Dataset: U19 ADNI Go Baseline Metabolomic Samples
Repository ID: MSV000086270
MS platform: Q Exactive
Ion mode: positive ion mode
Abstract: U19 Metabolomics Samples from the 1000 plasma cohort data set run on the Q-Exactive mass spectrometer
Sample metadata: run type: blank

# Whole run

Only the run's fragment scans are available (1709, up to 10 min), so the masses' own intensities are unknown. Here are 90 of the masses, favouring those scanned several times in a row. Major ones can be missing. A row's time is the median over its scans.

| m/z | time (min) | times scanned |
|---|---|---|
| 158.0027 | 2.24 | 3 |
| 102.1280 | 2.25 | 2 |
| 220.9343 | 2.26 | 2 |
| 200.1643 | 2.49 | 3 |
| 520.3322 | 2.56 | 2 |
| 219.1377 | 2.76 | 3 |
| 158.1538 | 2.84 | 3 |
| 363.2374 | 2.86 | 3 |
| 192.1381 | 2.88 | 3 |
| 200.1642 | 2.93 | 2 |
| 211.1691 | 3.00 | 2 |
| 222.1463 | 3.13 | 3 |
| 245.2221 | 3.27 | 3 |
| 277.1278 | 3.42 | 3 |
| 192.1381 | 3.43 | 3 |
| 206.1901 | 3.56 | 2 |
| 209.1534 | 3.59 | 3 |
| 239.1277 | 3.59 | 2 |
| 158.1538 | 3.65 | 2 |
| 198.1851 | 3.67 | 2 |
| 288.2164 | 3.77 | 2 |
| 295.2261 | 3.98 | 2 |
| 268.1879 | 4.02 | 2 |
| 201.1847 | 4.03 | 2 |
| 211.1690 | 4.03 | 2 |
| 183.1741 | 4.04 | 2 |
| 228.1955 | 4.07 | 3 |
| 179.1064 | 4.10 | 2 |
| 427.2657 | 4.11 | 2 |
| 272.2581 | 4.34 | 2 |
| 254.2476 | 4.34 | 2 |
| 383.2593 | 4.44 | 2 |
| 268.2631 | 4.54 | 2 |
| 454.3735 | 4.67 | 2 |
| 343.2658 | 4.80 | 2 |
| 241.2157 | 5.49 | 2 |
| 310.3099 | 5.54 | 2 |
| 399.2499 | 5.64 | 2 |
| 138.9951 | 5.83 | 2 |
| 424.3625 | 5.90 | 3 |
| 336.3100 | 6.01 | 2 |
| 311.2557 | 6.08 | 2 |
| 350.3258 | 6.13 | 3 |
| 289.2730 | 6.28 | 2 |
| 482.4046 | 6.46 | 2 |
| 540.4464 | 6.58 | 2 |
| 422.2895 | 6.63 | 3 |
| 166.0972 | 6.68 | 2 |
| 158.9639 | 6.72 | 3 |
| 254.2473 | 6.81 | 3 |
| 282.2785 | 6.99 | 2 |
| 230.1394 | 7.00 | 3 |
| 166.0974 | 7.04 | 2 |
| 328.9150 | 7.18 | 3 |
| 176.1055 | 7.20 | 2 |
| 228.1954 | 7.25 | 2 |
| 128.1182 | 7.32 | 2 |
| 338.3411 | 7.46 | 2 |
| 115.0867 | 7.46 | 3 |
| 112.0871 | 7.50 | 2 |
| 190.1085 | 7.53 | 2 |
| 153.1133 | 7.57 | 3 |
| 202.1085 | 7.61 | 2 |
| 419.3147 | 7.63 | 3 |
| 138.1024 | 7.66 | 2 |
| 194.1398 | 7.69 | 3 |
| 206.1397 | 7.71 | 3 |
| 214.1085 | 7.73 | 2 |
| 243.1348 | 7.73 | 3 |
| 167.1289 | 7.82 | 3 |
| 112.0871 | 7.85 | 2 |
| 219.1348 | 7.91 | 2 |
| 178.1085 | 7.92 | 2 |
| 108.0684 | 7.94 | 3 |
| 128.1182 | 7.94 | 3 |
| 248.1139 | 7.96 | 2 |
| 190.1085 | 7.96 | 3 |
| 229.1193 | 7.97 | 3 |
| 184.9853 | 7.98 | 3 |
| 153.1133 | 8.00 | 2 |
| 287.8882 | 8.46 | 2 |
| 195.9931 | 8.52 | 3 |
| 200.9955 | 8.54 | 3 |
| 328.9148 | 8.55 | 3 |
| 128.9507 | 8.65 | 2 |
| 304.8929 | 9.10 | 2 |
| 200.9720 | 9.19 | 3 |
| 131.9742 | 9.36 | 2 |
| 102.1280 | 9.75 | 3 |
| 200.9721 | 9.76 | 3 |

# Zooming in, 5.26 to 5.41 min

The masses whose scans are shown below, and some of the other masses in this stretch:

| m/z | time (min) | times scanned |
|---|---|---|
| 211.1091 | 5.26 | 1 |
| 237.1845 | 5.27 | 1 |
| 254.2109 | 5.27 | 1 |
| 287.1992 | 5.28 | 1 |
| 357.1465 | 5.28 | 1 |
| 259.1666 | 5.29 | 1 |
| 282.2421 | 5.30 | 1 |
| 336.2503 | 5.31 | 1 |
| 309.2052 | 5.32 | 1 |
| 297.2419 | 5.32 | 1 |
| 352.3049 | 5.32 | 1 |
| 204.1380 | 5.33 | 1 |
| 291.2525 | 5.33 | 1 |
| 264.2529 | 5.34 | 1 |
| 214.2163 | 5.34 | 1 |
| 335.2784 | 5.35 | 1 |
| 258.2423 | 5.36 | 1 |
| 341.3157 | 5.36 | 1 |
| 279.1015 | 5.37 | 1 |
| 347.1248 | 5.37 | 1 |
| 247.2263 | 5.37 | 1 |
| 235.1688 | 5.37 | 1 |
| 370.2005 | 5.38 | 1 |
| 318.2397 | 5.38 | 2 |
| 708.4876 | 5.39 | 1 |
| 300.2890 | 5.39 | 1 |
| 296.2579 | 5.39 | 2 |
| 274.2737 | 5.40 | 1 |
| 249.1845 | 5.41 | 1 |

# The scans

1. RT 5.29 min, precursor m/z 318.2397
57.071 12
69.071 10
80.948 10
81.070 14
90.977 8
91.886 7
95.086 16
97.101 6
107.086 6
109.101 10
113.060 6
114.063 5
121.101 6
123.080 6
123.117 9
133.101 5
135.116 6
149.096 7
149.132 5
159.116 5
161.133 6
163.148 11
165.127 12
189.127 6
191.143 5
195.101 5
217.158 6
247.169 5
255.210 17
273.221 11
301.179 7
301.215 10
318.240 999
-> Ion formula C18H33NNaO2+; adduct and structure open. Another ion of the same compound would help confirm this.
Annotated peaks: 57.071 = C4H9+ | 69.071 = C5H9+ | 81.070 = C6H9+ | 95.086 = C7H11+ | 97.101 = C7H13+ | 107.086 = C8H11+ | 109.101 = C8H13+ | 113.060 = C6H9O2+ | 121.101 = C9H13+ | 123.080 = C8H11O+ | 123.117 = C9H15+ | 133.101 = C10H13+ | 135.116 = C10H15+ | 149.096 = C10H13O+ | 149.132 = C11H17+ | 159.116 = C12H15+ | 161.133 = C12H17+ | 163.148 = C12H19+ | 165.127 = C11H17O+ | 191.143 = C13H19O+ | 217.158 = C15H21O+ | 301.215 = C18H30NaO2+ (NH3 lost) | 318.240 = C18H33NNaO2+ (precursor)

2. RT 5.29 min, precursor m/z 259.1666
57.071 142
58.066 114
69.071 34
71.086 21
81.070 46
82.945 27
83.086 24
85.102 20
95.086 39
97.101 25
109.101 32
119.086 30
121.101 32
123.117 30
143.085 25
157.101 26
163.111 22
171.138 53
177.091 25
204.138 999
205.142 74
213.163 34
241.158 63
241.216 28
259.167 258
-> Ion formula C15H24NaO2+; adduct and structure open. Another ion of the same compound would help confirm this. Much of the strong signal is not assigned to this ion.

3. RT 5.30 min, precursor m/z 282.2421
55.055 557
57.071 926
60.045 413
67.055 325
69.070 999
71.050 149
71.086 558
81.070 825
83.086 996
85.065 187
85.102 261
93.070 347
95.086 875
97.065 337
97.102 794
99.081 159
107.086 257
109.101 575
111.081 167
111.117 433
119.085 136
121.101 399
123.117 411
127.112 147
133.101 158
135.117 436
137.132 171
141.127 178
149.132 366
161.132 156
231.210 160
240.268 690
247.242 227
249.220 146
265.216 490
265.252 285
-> Ion formula C17H32NO2+; adduct and structure open.
Annotated peaks: 55.055 = C4H7+ | 57.071 = C4H9+ | 67.055 = C5H7+ | 69.070 = C5H9+ | 71.050 = C4H7O+ | 71.086 = C5H11+ | 81.070 = C6H9+ | 83.086 = C6H11+ | 85.065 = C5H9O+ | 85.102 = C6H13+ | 93.070 = C7H9+ | 95.086 = C7H11+ | 97.065 = C6H9O+ | 97.102 = C7H13+ | 99.081 = C6H11O+ | 107.086 = C8H11+ | 109.101 = C8H13+ | 111.081 = C7H11O+ | 111.117 = C8H15+ | 119.085 = C9H11+ | 121.101 = C9H13+ | 123.117 = C9H15+ | 127.112 = C8H15O+ | 133.101 = C10H13+ | 135.117 = C10H15+ | 137.132 = C10H17+ | 141.127 = C9H17O+ | 149.132 = C11H17+ | 265.216 = C17H29O2+ (NH3 lost)

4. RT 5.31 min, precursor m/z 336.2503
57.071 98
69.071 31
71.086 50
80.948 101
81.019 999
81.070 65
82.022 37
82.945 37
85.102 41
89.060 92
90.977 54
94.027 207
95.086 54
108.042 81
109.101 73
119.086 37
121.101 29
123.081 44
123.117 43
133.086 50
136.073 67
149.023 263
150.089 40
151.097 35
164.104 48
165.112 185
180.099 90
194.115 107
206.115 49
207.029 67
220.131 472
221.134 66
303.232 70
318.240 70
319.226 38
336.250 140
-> Tentative composition C18H35NNaO3+. Another ion of the same compound would help confirm this.
Annotated peaks: 57.071 = C4H9+ | 71.086 = C5H11+ | 81.070 = C6H9+ | 85.102 = C6H13+ | 94.027 = C3H5NNaO+ | 95.086 = C7H11+ | 108.042 = C4H7NNaO+ | 109.101 = C8H13+ | 123.081 = C8H11O+ | 123.117 = C9H15+ | 136.073 = C6H11NNaO+ | 164.104 = C8H15NNaO+ | 180.099 = C8H15NNaO2+ | 194.115 = C9H17NNaO2+ | 206.115 = C10H17NNaO2+ | 220.131 = C11H19NNaO2+ | 318.240 = C18H33NNaO2+ (H2O lost) | 336.250 = C18H35NNaO3+ (precursor)

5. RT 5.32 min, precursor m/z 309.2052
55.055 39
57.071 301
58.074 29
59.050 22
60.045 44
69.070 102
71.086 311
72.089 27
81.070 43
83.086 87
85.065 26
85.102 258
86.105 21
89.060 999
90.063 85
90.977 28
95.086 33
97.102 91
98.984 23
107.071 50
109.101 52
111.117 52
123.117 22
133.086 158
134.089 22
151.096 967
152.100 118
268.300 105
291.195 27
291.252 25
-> Ion formula C18H29O4+; adduct and structure open.
Annotated peaks: 57.071 = C4H9+ | 69.070 = C5H9+ | 71.086 = C5H11+ | 81.070 = C6H9+ | 83.086 = C6H11+ | 85.102 = C6H13+ | 97.102 = C7H13+ | 107.071 = C4H11O3+ | 109.101 = C8H13+ | 111.117 = C8H15+ | 151.096 = C6H15O4+

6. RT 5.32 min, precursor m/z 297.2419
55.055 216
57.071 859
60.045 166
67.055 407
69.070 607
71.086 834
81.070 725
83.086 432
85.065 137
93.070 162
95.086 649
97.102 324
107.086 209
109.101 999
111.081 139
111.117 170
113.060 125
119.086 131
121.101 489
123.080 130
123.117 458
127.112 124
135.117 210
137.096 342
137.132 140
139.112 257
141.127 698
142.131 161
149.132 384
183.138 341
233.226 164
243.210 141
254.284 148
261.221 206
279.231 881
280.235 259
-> Ion formula C18H33O3+; adduct and structure open.
Annotated peaks: 55.055 = C4H7+ | 57.071 = C4H9+ | 67.055 = C5H7+ | 69.070 = C5H9+ | 71.086 = C5H11+ | 81.070 = C6H9+ | 83.086 = C6H11+ | 85.065 = C5H9O+ | 93.070 = C7H9+ | 95.086 = C7H11+ | 97.102 = C7H13+ | 107.086 = C8H11+ | 109.101 = C8H13+ | 111.081 = C7H11O+ | 111.117 = C8H15+ | 113.060 = C6H9O2+ | 119.086 = C9H11+ | 121.101 = C9H13+ | 123.080 = C8H11O+ | 123.117 = C9H15+ | 127.112 = C8H15O+ | 135.117 = C10H15+ | 137.096 = C9H13O+ | 137.132 = C10H17+ | 139.112 = C9H15O+ | 141.127 = C9H17O+ | 149.132 = C11H17+ | 183.138 = C11H19O2+ | 233.226 = C17H29+ (CH2O2 + H2O lost) | 243.210 = C18H27+ (3 H2O lost) | 261.221 = C18H29O+ (2 H2O lost) | 279.231 = C18H31O2+ (H2O lost)

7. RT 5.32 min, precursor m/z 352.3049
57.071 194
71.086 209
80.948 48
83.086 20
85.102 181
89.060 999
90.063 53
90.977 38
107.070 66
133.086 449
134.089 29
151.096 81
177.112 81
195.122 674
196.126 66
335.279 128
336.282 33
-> [M+NH4]+ of C18H38O5; a weak lead is 2-[2-[2-(2-decoxyethoxy)ethoxy]ethoxy]ethanol, CCCCCCCCCCOCCOCCOCCOCCO or something close to it. Likely class: Organooxygen compounds.
Annotated peaks: 57.071 = C4H9+ | 71.086 = C5H11+ | 85.102 = C6H13+ | 107.070 = C4H11O3+ | 151.096 = C6H15O4+ | 195.122 = C8H19O5+

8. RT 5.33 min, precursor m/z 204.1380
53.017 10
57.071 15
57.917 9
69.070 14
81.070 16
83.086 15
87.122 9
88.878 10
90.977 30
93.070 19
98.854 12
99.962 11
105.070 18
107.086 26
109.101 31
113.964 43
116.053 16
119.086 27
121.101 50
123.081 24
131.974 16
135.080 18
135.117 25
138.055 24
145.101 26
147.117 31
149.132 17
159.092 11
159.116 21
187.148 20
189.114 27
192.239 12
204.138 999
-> Tentative composition C13H18NO+.
Annotated peaks: 57.071 = C4H9+ | 69.070 = C5H9+ | 81.070 = C6H9+ | 83.086 = C6H11+ | 93.070 = C7H9+ | 105.070 = C8H9+ (C5H9NO lost) | 107.086 = C8H11+ (C5H7NO lost) | 109.101 = C8H13+ (C5H5NO lost) | 119.086 = C9H11+ (C4H7NO lost) | 121.101 = C9H13+ (C4H5NO lost) | 123.081 = C8H11O+ (C5H7N lost) | 135.080 = C9H11O+ (C4H7N lost) | 135.117 = C10H15+ (C3H3NO lost) | 145.101 = C11H13+ (C2H5NO lost) | 147.117 = C11H15+ (C2H3NO lost) | 149.132 = C11H17+ (C2HNO lost) | 159.116 = C12H15+ (CH3NO lost) | 189.114 = C12H15NO+• | 204.138 = C13H18NO+ (precursor)

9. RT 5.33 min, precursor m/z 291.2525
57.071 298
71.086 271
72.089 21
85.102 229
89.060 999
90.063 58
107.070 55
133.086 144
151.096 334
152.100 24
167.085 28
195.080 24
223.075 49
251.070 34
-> [M+H]+ of C16H34O4; a weak lead is 2-[2-(2-decoxyethoxy)ethoxy]ethanol, CCCCCCCCCCOCCOCCOCCO or something close to it.
Annotated peaks: 57.071 = C4H9+ | 71.086 = C5H11+ | 85.102 = C6H13+ | 107.070 = C4H11O3+ | 151.096 = C6H15O4+

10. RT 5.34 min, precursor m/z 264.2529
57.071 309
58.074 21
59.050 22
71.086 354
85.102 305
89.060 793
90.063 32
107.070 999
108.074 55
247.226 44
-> C14H34NO3+; most likely C14H30O3 as [M+NH4]+. No structure assigned.
Candidates for C14H30O3 [M+NH4]+, with the chance of each: 2-(2-decoxyethoxy)ethanol, CCCCCCCCCCOCCOCCO: 24% | 2-[2-(8-methylnonoxy)ethoxy]ethanol, CC(C)CCCCCCCOCCOCCO: 8% | 2-[2-(7-methylnonoxy)ethoxy]ethanol, CCC(C)CCCCCCOCCOCCO: 4% | none of these: 64%
Annotated peaks: 57.071 = C4H9+ | 71.086 = C5H11+ | 85.102 = C6H13+ | 107.070 = C4H11O3+ | 247.226 = C14H31O3+ (NH3 lost)

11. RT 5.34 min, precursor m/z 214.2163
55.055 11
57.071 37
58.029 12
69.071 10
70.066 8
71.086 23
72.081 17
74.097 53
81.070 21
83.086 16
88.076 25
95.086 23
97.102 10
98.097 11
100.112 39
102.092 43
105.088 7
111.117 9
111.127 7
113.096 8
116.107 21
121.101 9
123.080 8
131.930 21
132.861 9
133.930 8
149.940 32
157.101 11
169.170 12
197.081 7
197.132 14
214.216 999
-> C13H28NO+; most likely C13H27NO as [M+H]+. No structure assigned.
Annotated peaks: 55.055 = C4H7+ | 57.071 = C4H9+ | 58.029 = C2H4NO+ | 69.071 = C5H9+ | 70.066 = C4H8N+ | 71.086 = C5H11+ | 72.081 = C4H10N+ | 74.097 = C4H12N+ | 81.070 = C6H9+ | 83.086 = C6H11+ | 88.076 = C4H10NO+ | 95.086 = C7H11+ | 97.102 = C7H13+ | 98.097 = C6H12N+ | 100.112 = C6H14N+ | 102.092 = C5H12NO+ | 111.117 = C8H15+ | 113.096 = C7H13O+ | 116.107 = C6H14NO+ (C7H14 lost) | 214.216 = C13H28NO+ (precursor)

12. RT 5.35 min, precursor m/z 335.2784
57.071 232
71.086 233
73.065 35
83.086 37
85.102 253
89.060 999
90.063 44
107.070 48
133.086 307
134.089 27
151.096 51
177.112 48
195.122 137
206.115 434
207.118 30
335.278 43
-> Comes out with scan 7, and together they fit one molecule, C18H38O5, as [M+NH4]+ there and [M+H]+ here. [M+H]+ of C18H38O5; a weak lead is 2-[2-[2-(2-decoxyethoxy)ethoxy]ethoxy]ethanol, CCCCCCCCCCOCCOCCOCCOCCO or something close to it.
Annotated peaks: 57.071 = C4H9+ | 71.086 = C5H11+ | 85.102 = C6H13+ | 107.070 = C4H11O3+ | 151.096 = C6H15O4+ | 195.122 = C8H19O5+ | 335.278 = C18H39O5+ (precursor)

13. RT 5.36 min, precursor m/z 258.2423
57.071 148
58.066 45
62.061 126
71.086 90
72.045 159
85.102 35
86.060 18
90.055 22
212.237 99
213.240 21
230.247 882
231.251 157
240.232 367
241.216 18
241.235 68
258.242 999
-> C15H32NO2+; most likely C15H31NO2 as [M+H]+. No structure assigned.
Candidates for C15H31NO2 [M+H]+, with the chance of each: CCCCCCCCCCCCN(C=O)CCO (in silico): 20% | none of these: 80%
Annotated peaks: 57.071 = C4H9+ | 58.066 = C3H8N+ | 62.061 = C2H8NO+ | 71.086 = C5H11+ | 72.045 = C3H6NO+ | 212.237 = C14H30N+ (CH2O2 lost) | 230.247 = C14H32NO+ (CO lost) | 240.232 = C15H30NO+ (H2O lost) | 258.242 = C15H32NO2+ (precursor)

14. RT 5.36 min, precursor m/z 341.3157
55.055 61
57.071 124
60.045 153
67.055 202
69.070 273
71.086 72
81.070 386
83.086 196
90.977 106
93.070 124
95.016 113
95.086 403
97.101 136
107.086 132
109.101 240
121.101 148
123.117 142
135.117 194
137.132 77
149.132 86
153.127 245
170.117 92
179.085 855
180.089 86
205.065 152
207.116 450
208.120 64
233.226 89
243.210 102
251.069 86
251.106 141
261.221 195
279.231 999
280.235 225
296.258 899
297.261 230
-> Tentative composition C20H41N2O2+. Another ion of the same compound would help confirm this.

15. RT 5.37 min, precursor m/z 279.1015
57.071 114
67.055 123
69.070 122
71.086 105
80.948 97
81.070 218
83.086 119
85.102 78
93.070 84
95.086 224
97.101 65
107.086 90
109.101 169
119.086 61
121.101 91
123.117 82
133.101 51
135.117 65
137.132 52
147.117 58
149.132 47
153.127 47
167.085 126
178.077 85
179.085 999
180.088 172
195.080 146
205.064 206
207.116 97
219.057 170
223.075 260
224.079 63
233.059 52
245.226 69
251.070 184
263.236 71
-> Tentative formulas, best first: C18H15O3+ 0.71. If C18H15O3+: fragments: 251.070 C16H11O3+, 223.075 C15H11O2+, 207.116 C16H15+, 205.064 C15H9O+, 195.080 C14H11O+, 179.085 C14H11+, 167.085 C13H11+, 93.070 C7H9+, 81.070 C6H9+, 67.055 C5H7+.

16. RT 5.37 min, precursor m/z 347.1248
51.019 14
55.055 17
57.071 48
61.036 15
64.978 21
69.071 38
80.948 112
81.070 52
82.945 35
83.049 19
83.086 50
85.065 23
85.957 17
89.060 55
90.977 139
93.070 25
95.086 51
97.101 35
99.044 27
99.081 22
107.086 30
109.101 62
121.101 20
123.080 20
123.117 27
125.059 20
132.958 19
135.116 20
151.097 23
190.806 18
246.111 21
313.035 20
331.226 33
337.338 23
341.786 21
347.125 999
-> C20H20NaO4+; most likely C20H20O4 as [M+Na]+. No structure assigned. Another ion of the same compound would help confirm this.
Annotated peaks: 55.055 = C4H7+ | 57.071 = C4H9+ | 69.071 = C5H9+ | 81.070 = C6H9+ | 83.049 = C5H7O+ | 83.086 = C6H11+ | 85.065 = C5H9O+ | 93.070 = C7H9+ | 95.086 = C7H11+ | 97.101 = C7H13+ | 99.044 = C5H7O2+ | 99.081 = C6H11O+ | 107.086 = C8H11+ | 109.101 = C8H13+ | 121.101 = C9H13+ | 123.080 = C8H11O+ | 123.117 = C9H15+ | 125.059 = C7H9O2+ | 135.116 = C10H15+ | 347.125 = C20H20NaO4+ (precursor)

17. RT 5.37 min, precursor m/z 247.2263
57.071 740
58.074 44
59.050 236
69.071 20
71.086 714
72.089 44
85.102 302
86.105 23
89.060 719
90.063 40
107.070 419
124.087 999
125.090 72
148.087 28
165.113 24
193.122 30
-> Elutes with scan 10, and together they fit one molecule, C14H30O3, as [M+NH4]+ there and [M+H]+ here. So this ion is probably C14H31O3+.
Annotated peaks: 57.071 = C4H9+ | 59.050 = C3H7O+ | 71.086 = C5H11+ | 85.102 = C6H13+ | 107.070 = C4H11O3+

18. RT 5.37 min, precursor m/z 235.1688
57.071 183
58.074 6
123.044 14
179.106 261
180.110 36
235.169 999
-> Likely 3,5-Ditert-butyl-4-hydroxybenzaldehyde, CC(C)(C)c1cc(C=O)cc(C(C)(C)C)c1O (C15H22O2, [M+H]+).
Candidates for C15H22O2 [M+H]+, with the chance of each: 3,5-Ditert-butyl-4-hydroxybenzaldehyde, CC(C)(C)c1cc(C=O)cc(C(C)(C)C)c1O: 88% | 3,5-Di-tert-butylsalicylaldehyde, CC(C)(C)c1cc(C=O)c(O)c(C(C)(C)C)c1: 6% | none of these: 6%
Annotated peaks: 57.071 = C4H9+ | 123.044 = C7H7O2+ | 179.106 = C11H15O2+ (C4H8 lost) | 235.169 = C15H23O2+ (precursor)

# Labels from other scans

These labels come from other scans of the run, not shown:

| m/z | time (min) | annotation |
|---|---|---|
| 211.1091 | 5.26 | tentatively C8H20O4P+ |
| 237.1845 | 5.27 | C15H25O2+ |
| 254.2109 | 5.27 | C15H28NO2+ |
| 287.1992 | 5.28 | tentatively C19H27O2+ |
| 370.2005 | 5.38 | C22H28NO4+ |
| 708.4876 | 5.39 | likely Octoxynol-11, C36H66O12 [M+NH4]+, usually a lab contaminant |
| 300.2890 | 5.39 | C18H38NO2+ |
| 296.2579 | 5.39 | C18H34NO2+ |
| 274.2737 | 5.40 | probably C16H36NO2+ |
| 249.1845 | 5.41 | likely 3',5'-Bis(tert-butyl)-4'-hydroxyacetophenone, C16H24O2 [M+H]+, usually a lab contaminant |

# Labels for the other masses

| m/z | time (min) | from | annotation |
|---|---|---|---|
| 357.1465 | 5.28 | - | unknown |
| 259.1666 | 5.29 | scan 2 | probably C15H24NaO2+ (the spectrum may be mixed) |
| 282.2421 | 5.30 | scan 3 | C17H32NO2+ |
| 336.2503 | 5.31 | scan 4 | tentatively C18H35NNaO3+ |
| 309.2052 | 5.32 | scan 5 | C18H29O4+ |
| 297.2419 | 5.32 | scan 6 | C18H33O3+ |
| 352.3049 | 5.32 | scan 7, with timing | probably [M+NH4]+ of the molecule that gives 335.2784 (C18H38O5), usually a lab contaminant |
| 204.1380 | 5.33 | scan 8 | tentatively C13H18NO+ |
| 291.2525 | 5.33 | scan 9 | tentatively 2-[2-(2-decoxyethoxy)ethoxy]ethanol or an isomer, C16H34O4 [M+H]+, usually a lab contaminant |
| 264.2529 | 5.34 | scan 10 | probably C14H30O3 [M+NH4]+, in a PEG-type series, so probably a contaminant |
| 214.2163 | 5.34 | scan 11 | probably C13H27NO [M+H]+ |
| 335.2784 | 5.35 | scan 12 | tentatively 2-[2-[2-(2-decoxyethoxy)ethoxy]ethoxy]ethanol or an isomer, C18H38O5 [M+H]+, usually a lab contaminant |
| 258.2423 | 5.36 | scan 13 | probably C15H31NO2 [M+H]+ |
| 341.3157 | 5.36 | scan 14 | tentatively C20H41N2O2+ |
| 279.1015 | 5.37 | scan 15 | unknown |
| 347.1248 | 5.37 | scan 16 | probably C20H20O4 [M+Na]+ |
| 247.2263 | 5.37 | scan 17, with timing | probably [M+H]+ of the molecule that gives 264.2529 (C14H30O3), in a PEG-type series, so probably a contaminant |
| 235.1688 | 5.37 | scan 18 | likely 3,5-Ditert-butyl-4-hydroxybenzaldehyde, C15H22O2 [M+H]+, usually a lab contaminant |
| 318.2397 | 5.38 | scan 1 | probably C18H33NNaO2+ |

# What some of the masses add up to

- At 5.34 min, 2 masses probably come from one molecule, C14H30O3, in a PEG-type series, so probably a contaminant: 264.2529 [M+NH4]+ and 247.2263 [M+H]+.
- At 5.35 min, 2 masses probably come from one molecule, tentatively 2-[2-[2-(2-decoxyethoxy)ethoxy]ethoxy]ethanol or an isomer (C18H38O5), usually a lab contaminant: 335.2784 [M+H]+ and 352.3049 [M+NH4]+.